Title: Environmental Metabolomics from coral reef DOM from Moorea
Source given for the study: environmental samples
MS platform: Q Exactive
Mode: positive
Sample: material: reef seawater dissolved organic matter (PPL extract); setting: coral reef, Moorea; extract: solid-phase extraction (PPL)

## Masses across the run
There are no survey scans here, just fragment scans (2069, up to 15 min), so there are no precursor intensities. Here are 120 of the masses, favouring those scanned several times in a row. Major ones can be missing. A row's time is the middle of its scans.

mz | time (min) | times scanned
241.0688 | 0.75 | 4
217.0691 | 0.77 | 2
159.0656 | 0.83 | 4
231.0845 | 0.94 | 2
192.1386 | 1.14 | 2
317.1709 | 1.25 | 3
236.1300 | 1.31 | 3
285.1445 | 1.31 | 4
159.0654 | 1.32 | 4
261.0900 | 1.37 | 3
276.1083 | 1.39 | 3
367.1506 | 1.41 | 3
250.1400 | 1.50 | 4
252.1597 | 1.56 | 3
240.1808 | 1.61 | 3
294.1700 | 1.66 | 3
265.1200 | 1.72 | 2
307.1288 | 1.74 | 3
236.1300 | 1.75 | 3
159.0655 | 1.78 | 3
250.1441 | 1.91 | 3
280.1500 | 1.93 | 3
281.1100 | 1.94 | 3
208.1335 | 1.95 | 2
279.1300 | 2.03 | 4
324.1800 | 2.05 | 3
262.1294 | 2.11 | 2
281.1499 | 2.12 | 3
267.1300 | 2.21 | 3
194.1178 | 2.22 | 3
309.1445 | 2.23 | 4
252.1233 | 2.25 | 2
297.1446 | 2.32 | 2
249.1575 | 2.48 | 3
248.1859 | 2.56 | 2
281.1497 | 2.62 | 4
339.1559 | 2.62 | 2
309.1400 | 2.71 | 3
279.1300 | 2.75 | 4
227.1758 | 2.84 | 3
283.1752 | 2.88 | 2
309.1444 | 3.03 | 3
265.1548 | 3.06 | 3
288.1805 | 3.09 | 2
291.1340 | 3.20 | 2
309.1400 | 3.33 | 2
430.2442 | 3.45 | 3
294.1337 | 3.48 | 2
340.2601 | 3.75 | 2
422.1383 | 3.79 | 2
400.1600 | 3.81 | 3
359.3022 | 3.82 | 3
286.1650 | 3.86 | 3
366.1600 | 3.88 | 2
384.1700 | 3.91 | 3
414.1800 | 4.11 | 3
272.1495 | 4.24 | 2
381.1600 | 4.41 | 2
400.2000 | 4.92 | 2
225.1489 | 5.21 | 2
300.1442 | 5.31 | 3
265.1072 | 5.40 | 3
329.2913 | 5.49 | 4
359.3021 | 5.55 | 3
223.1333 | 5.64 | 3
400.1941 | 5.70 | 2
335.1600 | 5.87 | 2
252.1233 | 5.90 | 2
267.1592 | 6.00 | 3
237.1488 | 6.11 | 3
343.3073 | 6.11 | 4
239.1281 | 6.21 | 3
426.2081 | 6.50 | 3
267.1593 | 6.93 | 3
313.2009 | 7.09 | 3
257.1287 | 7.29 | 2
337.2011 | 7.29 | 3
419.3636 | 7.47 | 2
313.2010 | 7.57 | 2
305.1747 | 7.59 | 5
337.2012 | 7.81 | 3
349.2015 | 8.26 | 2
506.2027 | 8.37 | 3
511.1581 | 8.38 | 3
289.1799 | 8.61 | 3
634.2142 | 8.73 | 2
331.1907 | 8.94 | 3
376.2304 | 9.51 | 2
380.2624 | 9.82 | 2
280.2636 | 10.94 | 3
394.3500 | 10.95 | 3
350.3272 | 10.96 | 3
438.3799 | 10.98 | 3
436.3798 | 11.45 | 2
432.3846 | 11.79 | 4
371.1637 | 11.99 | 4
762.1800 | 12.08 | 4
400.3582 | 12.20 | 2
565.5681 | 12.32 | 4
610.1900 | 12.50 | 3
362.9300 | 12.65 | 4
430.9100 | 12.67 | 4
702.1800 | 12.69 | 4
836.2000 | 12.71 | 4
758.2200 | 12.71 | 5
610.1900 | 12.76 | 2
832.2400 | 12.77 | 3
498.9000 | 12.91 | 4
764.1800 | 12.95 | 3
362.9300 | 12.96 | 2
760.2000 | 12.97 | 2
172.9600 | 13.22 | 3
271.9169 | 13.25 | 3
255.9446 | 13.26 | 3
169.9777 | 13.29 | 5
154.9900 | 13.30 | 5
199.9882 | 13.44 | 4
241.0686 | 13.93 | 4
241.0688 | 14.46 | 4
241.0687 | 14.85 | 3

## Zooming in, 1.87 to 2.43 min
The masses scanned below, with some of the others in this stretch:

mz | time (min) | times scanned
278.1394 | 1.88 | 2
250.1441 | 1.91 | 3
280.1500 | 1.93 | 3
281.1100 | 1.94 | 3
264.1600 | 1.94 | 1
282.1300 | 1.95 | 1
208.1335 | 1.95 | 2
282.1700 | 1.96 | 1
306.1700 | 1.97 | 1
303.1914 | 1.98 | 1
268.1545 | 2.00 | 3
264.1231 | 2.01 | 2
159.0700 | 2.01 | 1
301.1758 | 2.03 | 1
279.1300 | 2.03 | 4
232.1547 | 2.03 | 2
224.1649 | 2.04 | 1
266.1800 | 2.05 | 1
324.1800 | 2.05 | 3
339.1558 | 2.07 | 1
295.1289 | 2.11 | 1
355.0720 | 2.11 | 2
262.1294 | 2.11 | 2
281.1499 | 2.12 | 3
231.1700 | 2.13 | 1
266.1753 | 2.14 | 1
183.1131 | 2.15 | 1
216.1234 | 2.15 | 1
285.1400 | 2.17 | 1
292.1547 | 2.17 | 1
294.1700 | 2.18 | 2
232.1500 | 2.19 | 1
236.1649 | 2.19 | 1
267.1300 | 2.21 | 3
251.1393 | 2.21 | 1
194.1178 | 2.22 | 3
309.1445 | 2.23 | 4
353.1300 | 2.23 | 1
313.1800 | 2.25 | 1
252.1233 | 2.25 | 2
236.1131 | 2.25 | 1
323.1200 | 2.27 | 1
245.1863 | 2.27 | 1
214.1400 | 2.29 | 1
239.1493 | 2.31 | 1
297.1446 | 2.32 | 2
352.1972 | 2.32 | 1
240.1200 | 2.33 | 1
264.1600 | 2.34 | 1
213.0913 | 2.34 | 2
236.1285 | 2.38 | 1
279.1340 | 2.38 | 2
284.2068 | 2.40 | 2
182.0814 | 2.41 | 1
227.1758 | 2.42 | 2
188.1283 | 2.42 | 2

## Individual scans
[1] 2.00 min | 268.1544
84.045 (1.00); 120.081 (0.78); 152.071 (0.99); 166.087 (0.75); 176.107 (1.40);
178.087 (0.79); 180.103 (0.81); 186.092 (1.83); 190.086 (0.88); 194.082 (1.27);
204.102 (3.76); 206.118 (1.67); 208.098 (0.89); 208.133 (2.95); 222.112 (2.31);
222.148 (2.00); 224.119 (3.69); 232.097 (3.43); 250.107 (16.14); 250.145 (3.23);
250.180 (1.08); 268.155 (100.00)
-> Ion formula C14H22NO4+; adduct and structure open.

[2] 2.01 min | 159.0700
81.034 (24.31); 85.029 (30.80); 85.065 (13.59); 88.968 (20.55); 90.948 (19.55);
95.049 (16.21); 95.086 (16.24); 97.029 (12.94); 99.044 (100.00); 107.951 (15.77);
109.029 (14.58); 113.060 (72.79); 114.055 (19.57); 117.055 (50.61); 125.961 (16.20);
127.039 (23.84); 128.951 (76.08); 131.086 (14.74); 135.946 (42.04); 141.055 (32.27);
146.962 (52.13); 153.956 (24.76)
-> Likely inorganic or metal-containing ion. This scan alone may not settle the call.

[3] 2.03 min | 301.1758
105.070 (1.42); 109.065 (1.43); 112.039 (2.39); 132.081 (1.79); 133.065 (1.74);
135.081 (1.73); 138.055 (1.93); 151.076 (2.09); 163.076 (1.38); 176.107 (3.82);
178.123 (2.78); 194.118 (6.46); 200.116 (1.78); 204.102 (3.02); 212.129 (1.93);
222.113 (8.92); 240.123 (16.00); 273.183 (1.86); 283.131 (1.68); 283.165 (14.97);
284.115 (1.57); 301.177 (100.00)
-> Ion formula C14H25N2O5+; adduct and structure open. This scan alone may not settle the call.
Peak assignments:
  301.177 = C14H25N2O5+ precursor
  283.165 = C14H23N2O4+ (H2O lost)
  240.123 = C12H18NO4+ (C2H7NO lost)
  222.113 = C12H16NO3+
  212.129 = C11H18NO3+ (C3H7NO2 lost)
  204.102 = C12H14NO2+
  194.118 = C11H16NO2+ (C3H9NO3 lost)
  178.123 = C11H16NO+ (C3H9NO4 lost)
  176.107 = C11H14NO+
  163.076 = C10H11O2+
  151.076 = C9H11O2+ (C5H14N2O3 lost)
  138.055 = C7H8NO2+ (C7H17NO3 lost)
  135.081 = C9H11O+ (C5H14N2O4 lost)
  133.065 = C9H9O+
  132.081 = C9H10N+
  112.039 = C5H6NO2+ (C9H19NO3 lost)
  109.065 = C7H9O+ (C7H16N2O4 lost)
  105.070 = C8H9+ (C6H16N2O5 lost)

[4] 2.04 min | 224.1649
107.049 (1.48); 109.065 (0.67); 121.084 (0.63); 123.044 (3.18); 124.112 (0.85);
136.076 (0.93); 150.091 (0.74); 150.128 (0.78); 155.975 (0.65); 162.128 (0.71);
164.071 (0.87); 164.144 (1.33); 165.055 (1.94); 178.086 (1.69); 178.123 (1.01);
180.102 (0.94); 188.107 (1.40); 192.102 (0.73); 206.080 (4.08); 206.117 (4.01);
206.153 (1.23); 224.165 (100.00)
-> Tentative composition C13H22NO2+.

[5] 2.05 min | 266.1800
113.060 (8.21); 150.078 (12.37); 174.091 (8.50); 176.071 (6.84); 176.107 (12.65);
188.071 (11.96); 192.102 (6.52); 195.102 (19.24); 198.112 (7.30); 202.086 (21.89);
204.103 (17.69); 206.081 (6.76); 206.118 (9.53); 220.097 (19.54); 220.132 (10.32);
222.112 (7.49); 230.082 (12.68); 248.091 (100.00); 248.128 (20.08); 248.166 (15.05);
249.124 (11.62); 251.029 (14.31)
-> Not annotated.

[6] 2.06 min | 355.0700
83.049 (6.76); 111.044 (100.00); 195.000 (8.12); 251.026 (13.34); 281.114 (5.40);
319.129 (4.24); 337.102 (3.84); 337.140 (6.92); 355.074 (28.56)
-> By mass alone: 111.044 C6H7O2+, 83.049 C5H7O+.

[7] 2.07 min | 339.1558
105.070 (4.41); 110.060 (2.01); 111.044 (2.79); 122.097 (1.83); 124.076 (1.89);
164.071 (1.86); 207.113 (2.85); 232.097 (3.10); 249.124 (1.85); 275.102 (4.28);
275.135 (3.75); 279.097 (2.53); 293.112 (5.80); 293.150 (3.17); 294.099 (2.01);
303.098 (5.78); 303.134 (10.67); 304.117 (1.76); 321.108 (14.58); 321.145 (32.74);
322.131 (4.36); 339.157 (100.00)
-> Tentative composition C16H23N2O6+.
Peak assignments:
  339.157 = C16H23N2O6+ precursor
  321.145 = C16H21N2O5+ (H2O lost)
  303.134 = C16H19N2O4+ (2 H2O lost)
  293.150 = C15H21N2O4+ (CH2O2 lost)
  279.097 = C13H15N2O5+ (C3H8O lost)
  275.102 = C14H15N2O4+
  249.124 = C13H17N2O3+ (C3H6O3 lost)
  232.097 = C13H14NO3+ (C3H9NO3 lost)
  207.113 = C11H15N2O2+ (C5H8O4 lost)
  164.071 = C9H10NO2+ (C7H13NO4 lost)
  124.076 = C7H10NO+
  122.097 = C8H12N+
  111.044 = C6H7O2+
  110.060 = C6H8NO+
  105.070 = C8H9+

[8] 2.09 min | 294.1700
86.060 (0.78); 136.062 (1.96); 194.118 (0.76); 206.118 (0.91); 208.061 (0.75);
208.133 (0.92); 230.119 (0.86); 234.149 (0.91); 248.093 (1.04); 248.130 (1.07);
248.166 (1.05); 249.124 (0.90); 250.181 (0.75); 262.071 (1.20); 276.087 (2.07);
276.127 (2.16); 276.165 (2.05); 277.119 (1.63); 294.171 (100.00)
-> Ion formula C16H24NO4+; adduct and structure open. This scan alone may not settle the call.

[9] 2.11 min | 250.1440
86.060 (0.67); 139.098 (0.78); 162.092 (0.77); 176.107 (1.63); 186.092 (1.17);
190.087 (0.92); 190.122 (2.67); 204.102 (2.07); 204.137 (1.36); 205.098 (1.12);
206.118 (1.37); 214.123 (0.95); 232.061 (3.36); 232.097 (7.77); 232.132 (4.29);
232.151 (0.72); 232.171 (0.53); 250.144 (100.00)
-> Tentative composition C14H20NO3+. This scan alone may not settle the call.

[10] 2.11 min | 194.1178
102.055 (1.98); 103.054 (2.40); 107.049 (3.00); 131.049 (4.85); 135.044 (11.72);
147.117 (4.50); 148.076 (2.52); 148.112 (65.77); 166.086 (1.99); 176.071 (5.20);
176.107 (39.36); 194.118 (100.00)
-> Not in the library, but it fragments like 2-Hydroxy-N-phenylpropanamide (CC(O)C(=O)Nc1ccccc1) offset by +28.0313 = +C2H4. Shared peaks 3, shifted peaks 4. Ion C11H16NO2+, neutral C11H15NO2. The scaffold is a hypothesis.
Peak assignments:
  194.118 = C11H16NO2+ precursor
  176.107 = C11H14NO+ (H2O lost)
  166.086 = C9H12NO2+ (C2H4 lost)
  148.112 = C10H14N+ (CH2O2 lost)
  148.076 = C9H10NO+ (C2H6O lost)
  103.054 = C8H7+ (C3H9NO2 lost)

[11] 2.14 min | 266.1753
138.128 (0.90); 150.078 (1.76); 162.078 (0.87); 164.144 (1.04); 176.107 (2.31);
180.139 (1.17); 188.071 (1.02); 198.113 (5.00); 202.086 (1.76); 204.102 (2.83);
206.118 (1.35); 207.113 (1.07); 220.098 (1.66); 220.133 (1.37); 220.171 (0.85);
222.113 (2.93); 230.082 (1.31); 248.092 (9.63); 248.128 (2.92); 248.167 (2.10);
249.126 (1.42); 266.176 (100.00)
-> Ion formula C15H24NO3+; adduct and structure open. This scan alone may not settle the call.

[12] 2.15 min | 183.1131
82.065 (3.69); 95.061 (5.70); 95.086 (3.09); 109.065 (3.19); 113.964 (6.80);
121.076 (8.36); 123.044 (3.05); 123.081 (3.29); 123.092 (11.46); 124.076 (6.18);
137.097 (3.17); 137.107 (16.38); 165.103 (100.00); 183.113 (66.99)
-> Likely formula C9H14N2O2 ([M+H]+, ion C9H15N2O2+).
Peak assignments:
  183.113 = C9H15N2O2+ precursor
  165.103 = C9H13N2O+ (H2O lost)
  137.107 = C8H13N2+ (CH2O2 lost)
  124.076 = C7H10NO+ (C2H5NO lost)
  123.092 = C7H11N2+ (C2H4O2 lost)
  121.076 = C7H9N2+ (C2H6O2 lost)
  95.061 = C5H7N2+ (C4H8O2 lost)

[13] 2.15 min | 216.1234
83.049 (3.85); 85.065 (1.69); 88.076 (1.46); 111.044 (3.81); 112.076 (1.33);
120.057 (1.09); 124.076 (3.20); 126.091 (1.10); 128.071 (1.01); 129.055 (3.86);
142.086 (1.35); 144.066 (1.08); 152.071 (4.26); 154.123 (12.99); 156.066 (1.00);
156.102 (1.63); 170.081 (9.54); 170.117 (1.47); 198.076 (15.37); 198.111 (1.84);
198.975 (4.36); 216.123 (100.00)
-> Likely formula C10H17NO4 ([M+H]+, ion C10H18NO4+).
Peak assignments:
  216.123 = C10H18NO4+ precursor
  170.117 = C9H16NO2+ (CH2O2 lost)
  170.081 = C8H12NO3+ (C2H6O lost)
  156.102 = C8H14NO2+ (C2H4O2 lost)
  156.066 = C7H10NO3+ (C3H8O lost)
  154.123 = C9H16NO+ (CH2O3 lost)
  152.071 = C8H10NO2+
  144.066 = C6H10NO3+ (C4H8O lost)
  142.086 = C7H12NO2+ (C3H6O2 lost)
  129.055 = C6H9O3+ (C4H9NO lost)
  128.071 = C6H10NO2+ (C4H8O2 lost)
  126.091 = C7H12NO+ (C3H6O3 lost)
  124.076 = C7H10NO+ (C3H8O3 lost)
  112.076 = C6H10NO+ (C4H8O3 lost)
  111.044 = C6H7O2+ (C4H11NO2 lost)
  88.076 = C4H10NO+ (C6H8O3 lost)
  85.065 = C5H9O+ (C5H9NO3 lost)
  83.049 = C5H7O+ (C5H11NO3 lost)

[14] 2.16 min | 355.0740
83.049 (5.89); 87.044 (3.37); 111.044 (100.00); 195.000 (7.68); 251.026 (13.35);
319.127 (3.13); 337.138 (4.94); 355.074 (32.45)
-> By mass alone: 111.044 C6H7O2+, 83.049 C5H7O+. Ranked ion formulas (unconfirmed): C19H16O5P+, score 0.34.

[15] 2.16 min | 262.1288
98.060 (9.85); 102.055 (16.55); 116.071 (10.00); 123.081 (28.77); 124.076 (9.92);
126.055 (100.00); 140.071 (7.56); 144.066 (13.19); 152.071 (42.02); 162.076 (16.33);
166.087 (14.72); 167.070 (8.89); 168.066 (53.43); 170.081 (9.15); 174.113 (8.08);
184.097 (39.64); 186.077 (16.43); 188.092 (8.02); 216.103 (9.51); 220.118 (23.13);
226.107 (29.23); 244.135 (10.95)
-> Likely formula C11H19NO6 ([M+H]+, ion C11H20NO6+).
Peak assignments:
  226.107 = C11H16NO4+ (2 H2O lost)
  220.118 = C9H18NO5+ (C2H2O lost)
  188.092 = C8H14NO4+ (C3H6O2 lost)
  186.077 = C8H12NO4+ (C3H8O2 lost)
  184.097 = C9H14NO3+ (C2H6O3 lost)
  174.113 = C8H16NO3+ (C3H4O3 lost)
  170.081 = C8H12NO3+ (C3H8O3 lost)
  168.066 = C8H10NO3+
  167.070 = C9H11O3+
  166.087 = C9H12NO2+
  162.076 = C6H12NO4+ (C5H8O2 lost)
  152.071 = C8H10NO2+
  144.066 = C6H10NO3+ (C5H10O3 lost)
  140.071 = C7H10NO2+ (C4H10O4 lost)
  126.055 = C6H8NO2+ (C5H12O4 lost)
  124.076 = C7H10NO+ (C4H10O5 lost)
  123.081 = C8H11O+ (C3H9NO5 lost)
  116.071 = C5H10NO2+ (C6H10O4 lost)
  102.055 = C4H8NO2+ (C7H12O4 lost)
  98.060 = C5H8NO+ (C6H12O5 lost)

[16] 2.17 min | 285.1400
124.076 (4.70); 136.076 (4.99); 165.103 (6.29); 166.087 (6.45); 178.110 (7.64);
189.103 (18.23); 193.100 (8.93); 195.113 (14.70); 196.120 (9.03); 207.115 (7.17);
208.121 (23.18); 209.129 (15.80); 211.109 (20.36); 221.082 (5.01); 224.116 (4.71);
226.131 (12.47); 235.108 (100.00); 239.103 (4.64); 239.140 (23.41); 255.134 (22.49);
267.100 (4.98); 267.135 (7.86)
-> By mass alone: 166.087 C9H12NO2+, 165.103 C9H13N2O+.

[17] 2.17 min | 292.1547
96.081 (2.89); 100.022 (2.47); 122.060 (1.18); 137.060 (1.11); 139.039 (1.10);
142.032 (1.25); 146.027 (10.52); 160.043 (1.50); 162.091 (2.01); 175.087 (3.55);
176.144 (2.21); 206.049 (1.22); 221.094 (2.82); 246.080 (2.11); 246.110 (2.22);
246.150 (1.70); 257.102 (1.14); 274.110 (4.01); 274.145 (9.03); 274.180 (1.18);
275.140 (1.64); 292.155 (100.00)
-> Tentative composition C16H22NO4+.

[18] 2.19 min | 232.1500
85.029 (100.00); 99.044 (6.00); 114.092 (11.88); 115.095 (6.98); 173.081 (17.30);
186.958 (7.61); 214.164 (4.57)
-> By mass alone: 114.092 C6H12NO+.

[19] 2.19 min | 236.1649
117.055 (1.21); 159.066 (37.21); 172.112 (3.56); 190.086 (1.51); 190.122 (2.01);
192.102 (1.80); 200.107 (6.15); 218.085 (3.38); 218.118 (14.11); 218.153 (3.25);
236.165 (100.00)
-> Tentative composition C14H22NO2+. This scan alone may not settle the call.

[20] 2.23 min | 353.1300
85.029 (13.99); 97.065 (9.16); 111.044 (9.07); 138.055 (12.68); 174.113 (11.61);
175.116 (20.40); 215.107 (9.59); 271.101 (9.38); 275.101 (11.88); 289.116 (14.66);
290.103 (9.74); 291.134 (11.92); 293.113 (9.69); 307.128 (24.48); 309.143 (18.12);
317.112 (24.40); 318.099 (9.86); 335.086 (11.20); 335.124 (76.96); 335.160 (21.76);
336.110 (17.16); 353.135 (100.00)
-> Likely metal adduct ion.

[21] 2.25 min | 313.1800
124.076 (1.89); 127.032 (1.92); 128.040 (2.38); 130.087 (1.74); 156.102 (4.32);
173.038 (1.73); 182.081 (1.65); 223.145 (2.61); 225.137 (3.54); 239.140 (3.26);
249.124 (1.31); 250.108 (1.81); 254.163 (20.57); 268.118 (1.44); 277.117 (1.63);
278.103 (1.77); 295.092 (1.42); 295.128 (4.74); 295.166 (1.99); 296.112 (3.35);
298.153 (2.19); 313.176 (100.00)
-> By mass alone: 124.076 C7H10NO+.

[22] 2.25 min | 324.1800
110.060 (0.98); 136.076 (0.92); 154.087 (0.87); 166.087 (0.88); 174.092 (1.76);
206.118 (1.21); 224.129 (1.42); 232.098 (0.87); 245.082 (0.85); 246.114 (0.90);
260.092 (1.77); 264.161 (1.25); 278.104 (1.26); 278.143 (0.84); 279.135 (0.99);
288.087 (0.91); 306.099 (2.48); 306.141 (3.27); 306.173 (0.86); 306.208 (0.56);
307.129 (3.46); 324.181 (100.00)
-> Tentative composition C17H26NO5+. This scan alone may not settle the call.

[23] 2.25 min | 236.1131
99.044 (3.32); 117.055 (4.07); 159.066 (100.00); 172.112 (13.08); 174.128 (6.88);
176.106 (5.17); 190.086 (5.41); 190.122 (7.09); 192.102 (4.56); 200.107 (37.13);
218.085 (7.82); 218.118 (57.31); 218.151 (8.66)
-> Ion formula C9H18NO6+; adduct and structure open. This scan alone may not settle the call.

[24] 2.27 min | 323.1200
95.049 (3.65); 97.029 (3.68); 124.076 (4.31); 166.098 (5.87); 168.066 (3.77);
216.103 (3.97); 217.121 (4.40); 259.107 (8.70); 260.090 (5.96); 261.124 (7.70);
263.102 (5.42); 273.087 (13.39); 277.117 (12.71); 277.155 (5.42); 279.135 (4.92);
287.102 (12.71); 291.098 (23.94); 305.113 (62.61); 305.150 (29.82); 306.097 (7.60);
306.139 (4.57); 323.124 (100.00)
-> By mass alone: 168.066 C8H10NO3+, 124.076 C7H10NO+, 97.029 C5H5O2+, 95.049 C6H7O+.

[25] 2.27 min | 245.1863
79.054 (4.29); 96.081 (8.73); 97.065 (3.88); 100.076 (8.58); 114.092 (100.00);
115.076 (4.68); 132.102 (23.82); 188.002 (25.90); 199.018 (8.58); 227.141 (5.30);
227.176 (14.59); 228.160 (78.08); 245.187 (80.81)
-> [M+H]+ of C12H24N2O3, probably N-(6-aminohexanoyl)-6-aminohexanoic acid, NCCCCCC(=O)NCCCCCC(=O)O.
Chance of each structure for C12H24N2O3 [M+H]+:
  N-(6-aminohexanoyl)-6-aminohexanoic acid, NCCCCCC(=O)NCCCCCC(=O)O: 72%
  not listed: 28%
Peak assignments:
  245.187 = C12H25N2O3+ precursor
  228.160 = C12H22NO3+ (NH3 lost)
  227.176 = C12H23N2O2+ (H2O lost)
  132.102 = C6H14NO2+ (C6H11NO lost)
  115.076 = C6H11O2+ (C6H14N2O lost)
  114.092 = C6H12NO+ (C6H13NO2 lost)
  100.076 = C5H10NO+ (C7H15NO2 lost)
  96.081 = C6H10N+ (C6H15NO3 lost)
  79.054 = C6H7+

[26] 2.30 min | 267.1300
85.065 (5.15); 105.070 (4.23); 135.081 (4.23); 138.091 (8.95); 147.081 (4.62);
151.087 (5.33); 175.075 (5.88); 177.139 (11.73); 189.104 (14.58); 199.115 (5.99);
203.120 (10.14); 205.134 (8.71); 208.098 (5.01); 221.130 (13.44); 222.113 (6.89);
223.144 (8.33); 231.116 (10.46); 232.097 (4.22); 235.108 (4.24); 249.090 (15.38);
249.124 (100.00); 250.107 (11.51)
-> By mass alone: 138.091 C8H12NO+, 85.065 C5H9O+.

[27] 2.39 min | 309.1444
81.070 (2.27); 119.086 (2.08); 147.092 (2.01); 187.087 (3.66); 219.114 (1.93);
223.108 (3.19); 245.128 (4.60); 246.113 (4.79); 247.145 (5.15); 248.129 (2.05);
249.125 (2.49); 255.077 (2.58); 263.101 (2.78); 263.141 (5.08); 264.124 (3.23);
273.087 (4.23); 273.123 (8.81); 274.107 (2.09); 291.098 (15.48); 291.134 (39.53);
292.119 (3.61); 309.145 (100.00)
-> Ion formula C15H21N2O5+; adduct and structure open.
Peak assignments:
  309.145 = C15H21N2O5+ precursor
  292.119 = C15H18NO5+ (NH3 lost)
  291.134 = C15H19N2O4+ (H2O lost)
  274.107 = C15H16NO4+ (H2O + NH3 lost)
  273.123 = C15H17N2O3+ (2 H2O lost)
  264.124 = C14H18NO4+ (CH3NO lost)
  249.125 = C13H17N2O3+ (C2H4O2 lost)
  248.129 = C14H18NO3+ (CH3NO2 lost)
  247.145 = C14H19N2O2+ (CH2O3 lost)
  246.113 = C14H16NO3+ (CH5NO2 lost)
  245.128 = C14H17N2O2+ (CH2O2 + H2O lost)
  223.108 = C11H15N2O3+ (C4H6O2 lost)
  219.114 = C12H15N2O2+ (C3H6O3 lost)
  187.087 = C11H11N2O+ (C4H10O4 lost)
  147.092 = C9H11N2+ (C6H10O5 lost)
  119.086 = C9H11+ (C6H10N2O5 lost)
  81.070 = C6H9+

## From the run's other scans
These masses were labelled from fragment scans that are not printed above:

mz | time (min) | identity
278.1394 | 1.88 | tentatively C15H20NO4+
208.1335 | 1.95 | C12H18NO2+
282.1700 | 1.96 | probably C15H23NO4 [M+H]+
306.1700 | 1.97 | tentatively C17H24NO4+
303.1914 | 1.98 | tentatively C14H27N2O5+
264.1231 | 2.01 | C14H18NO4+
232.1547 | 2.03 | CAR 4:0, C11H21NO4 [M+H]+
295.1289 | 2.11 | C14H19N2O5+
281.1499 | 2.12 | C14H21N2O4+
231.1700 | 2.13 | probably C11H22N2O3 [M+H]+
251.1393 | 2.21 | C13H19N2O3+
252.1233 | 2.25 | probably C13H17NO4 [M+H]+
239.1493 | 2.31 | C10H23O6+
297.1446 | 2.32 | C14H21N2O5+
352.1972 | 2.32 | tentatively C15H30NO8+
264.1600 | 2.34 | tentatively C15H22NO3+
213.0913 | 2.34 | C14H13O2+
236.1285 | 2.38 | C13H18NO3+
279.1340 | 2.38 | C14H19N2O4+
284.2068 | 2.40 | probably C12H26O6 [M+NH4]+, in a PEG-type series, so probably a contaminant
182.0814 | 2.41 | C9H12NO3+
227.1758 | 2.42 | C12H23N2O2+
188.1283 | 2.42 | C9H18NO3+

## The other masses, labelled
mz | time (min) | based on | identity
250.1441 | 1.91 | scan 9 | tentatively C14H20NO3+
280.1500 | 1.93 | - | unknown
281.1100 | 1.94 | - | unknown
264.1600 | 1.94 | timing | probably [M+H-H2O]+ of the molecule that gives 282.1700 (C15H23NO4)
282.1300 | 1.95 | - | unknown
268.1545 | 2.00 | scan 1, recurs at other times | probably C14H22NO4+ (perhaps background, or a peak's tail)
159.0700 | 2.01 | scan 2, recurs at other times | probably an inorganic or metal-containing ion (perhaps background, or a peak's tail)
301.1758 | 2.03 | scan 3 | probably C14H25N2O5+
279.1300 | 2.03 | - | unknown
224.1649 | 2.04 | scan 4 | tentatively C13H22NO2+
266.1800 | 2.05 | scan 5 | unknown
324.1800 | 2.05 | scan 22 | tentatively C17H26NO5+
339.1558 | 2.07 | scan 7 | tentatively C16H23N2O6+
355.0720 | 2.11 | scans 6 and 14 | unknown
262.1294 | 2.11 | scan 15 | probably C11H19NO6 [M+H]+
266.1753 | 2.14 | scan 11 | probably C15H24NO3+
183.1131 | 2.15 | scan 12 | probably C9H14N2O2 [M+H]+
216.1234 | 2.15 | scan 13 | probably C10H17NO4 [M+H]+
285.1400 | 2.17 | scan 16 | unknown
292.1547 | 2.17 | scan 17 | tentatively C16H22NO4+
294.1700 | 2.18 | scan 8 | probably C16H24NO4+
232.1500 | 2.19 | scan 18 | unknown
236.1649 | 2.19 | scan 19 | tentatively C14H22NO2+
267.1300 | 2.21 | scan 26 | unknown
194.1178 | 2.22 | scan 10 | C11H16NO2+
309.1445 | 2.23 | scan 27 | C15H21N2O5+
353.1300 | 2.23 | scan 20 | probably a metal adduct ion
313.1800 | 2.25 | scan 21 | unknown
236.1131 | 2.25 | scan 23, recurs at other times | probably C9H18NO6+ (perhaps background, or a peak's tail)
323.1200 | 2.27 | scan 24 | unknown
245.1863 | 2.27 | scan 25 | likely N-(6-aminohexanoyl)-6-aminohexanoic acid, C12H24N2O3 [M+H]+, usually a lab contaminant
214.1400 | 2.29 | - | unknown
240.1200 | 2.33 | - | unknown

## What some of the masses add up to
- At 1.96 min, 2 masses probably come from one molecule, C15H23NO4: 282.1700 [M+H]+ and 264.1600 [M+H-H2O]+.